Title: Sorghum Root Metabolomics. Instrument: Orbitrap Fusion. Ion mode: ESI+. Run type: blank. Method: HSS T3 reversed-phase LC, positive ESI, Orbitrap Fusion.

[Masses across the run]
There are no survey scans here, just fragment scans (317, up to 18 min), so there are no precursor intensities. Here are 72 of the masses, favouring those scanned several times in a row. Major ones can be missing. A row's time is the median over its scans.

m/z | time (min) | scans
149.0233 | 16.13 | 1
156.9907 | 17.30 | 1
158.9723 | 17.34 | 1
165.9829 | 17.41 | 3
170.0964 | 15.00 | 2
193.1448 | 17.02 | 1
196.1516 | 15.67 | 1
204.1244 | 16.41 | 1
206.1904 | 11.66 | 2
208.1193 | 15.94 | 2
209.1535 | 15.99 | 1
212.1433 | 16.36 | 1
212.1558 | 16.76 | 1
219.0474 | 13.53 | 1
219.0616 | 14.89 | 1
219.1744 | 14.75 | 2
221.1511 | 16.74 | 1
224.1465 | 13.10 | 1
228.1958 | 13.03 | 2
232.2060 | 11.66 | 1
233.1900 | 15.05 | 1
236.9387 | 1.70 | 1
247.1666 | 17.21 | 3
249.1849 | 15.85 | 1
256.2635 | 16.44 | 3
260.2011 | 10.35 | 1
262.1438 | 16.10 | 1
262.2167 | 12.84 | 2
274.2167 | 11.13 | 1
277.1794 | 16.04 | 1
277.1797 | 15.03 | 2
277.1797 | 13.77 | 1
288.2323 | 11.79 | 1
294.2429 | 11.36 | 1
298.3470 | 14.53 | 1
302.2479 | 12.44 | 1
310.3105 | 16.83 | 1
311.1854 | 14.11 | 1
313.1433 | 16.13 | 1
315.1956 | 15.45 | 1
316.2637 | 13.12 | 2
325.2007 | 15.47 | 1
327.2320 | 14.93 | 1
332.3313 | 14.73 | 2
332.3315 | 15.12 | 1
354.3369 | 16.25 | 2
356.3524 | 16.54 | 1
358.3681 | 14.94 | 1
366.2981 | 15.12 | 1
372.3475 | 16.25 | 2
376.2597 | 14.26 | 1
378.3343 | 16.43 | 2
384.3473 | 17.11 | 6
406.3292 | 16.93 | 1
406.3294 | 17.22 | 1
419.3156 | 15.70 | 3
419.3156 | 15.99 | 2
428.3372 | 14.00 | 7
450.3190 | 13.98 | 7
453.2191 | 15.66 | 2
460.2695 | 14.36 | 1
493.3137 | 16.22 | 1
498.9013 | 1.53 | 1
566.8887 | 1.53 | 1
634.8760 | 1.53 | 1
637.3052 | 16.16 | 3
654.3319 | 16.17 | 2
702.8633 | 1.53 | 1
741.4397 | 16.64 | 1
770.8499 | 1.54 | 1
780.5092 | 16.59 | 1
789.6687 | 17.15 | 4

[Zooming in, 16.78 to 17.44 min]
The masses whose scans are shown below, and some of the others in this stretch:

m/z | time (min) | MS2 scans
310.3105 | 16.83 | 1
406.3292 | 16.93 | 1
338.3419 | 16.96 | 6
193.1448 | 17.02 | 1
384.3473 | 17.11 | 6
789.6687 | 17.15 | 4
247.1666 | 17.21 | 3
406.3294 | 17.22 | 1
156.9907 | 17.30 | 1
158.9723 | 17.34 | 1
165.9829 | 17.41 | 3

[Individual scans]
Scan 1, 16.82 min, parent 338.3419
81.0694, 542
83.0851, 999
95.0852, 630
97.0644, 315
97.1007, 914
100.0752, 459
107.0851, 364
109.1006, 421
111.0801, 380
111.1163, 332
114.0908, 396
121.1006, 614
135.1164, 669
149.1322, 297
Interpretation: C22H44NO+; most likely C22H43NO as [M+H]+. No structure assigned. Likely class: Fatty Acyls.
Assigned peaks:
81.0694: C6H9+
83.0851: C6H11+
95.0852: C7H11+
97.0644: C6H9O+
97.1007: C7H13+
100.0752: C5H10NO+
107.0851: C8H11+
109.1006: C8H13+
111.0801: C7H11O+
111.1163: C8H15+
114.0908: C6H12NO+
121.1006: C9H13+
135.1164: C10H15+
149.1322: C11H17+

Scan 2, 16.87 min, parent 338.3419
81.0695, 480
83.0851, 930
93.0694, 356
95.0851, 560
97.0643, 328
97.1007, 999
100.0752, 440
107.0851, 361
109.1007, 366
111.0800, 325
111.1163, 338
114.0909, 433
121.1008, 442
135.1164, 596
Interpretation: C22H44NO+; most likely C22H43NO as [M+H]+. No structure assigned. Likely class: Fatty Acyls.
Assigned peaks:
81.0695: C6H9+
83.0851: C6H11+
93.0694: C7H9+
95.0851: C7H11+
97.0643: C6H9O+
97.1007: C7H13+
100.0752: C5H10NO+
107.0851: C8H11+
109.1007: C8H13+
111.0800: C7H11O+
111.1163: C8H15+
114.0909: C6H12NO+
121.1008: C9H13+
135.1164: C10H15+

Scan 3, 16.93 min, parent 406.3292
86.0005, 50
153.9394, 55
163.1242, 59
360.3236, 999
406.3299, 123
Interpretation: Tentative composition C23H45NNaO3+.

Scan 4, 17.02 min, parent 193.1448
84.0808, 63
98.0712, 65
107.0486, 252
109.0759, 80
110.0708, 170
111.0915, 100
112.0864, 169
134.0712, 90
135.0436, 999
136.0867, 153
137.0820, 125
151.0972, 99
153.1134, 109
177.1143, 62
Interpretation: Tentative composition C10H17N4+. The call may need more than this one scan.

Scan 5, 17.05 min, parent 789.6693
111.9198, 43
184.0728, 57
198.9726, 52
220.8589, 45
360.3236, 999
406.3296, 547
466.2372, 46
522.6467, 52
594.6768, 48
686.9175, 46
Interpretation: Tentative composition C46H90N2NaO6+. Another ion of the same compound would help confirm this.

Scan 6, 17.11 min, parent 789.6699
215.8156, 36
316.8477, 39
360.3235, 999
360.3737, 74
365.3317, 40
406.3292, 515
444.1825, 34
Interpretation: Tentative composition C46H90N2NaO6+. Another ion of the same compound would help confirm this.
Assigned peaks:
360.3235: C22H43NNaO+
406.3292: C25H44NO3+

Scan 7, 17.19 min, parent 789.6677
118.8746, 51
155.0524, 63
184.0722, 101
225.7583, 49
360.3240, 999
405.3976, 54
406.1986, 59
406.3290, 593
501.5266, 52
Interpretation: C46H90N2NaO6+; most likely C23H45NO3 as [2M+Na]+. No structure assigned. Another ion of the same compound would help confirm this.
Assigned peaks:
360.3240: C24H42NO+

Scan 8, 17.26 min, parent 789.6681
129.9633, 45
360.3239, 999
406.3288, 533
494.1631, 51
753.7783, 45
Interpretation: C46H90N2NaO6+; most likely C23H45NO3 as [2M+Na]+. No structure assigned. Another ion of the same compound would help confirm this.
Assigned peaks:
360.3239: C24H42NO+
406.3288: C23H45NNaO3+

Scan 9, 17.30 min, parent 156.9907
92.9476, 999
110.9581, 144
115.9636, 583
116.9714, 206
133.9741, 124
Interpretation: Reads as inorganic or metal-containing ion.

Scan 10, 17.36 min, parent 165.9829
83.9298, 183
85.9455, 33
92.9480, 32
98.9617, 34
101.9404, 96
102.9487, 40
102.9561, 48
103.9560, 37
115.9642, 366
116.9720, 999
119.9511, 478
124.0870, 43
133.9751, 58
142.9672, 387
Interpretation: Reads as inorganic or metal-containing ion.

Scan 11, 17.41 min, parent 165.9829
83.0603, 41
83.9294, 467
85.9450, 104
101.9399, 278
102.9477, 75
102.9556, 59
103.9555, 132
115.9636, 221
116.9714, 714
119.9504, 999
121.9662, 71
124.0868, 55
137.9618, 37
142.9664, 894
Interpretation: Reads as inorganic or metal-containing ion.

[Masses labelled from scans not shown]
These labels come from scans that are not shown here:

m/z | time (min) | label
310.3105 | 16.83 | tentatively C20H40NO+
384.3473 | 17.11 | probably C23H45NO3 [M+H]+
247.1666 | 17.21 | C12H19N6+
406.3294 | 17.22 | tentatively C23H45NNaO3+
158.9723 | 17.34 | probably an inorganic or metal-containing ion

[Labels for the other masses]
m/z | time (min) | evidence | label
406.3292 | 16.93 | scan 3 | tentatively C23H45NNaO3+
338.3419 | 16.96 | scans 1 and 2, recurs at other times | probably C22H43NO [M+H]+ (perhaps background, or a peak's tail)
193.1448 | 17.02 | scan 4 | tentatively C10H17N4+
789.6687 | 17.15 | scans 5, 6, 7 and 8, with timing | probably [2M+Na]+ of the molecule that gives 384.3473 (C23H45NO3)
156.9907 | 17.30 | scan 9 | probably an inorganic or metal-containing ion
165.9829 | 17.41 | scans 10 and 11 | probably an inorganic or metal-containing ion

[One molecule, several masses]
- At 17.11 min, 2 masses probably come from one molecule, C23H45NO3: 384.3473 [M+H]+ and 789.6687 [2M+Na]+.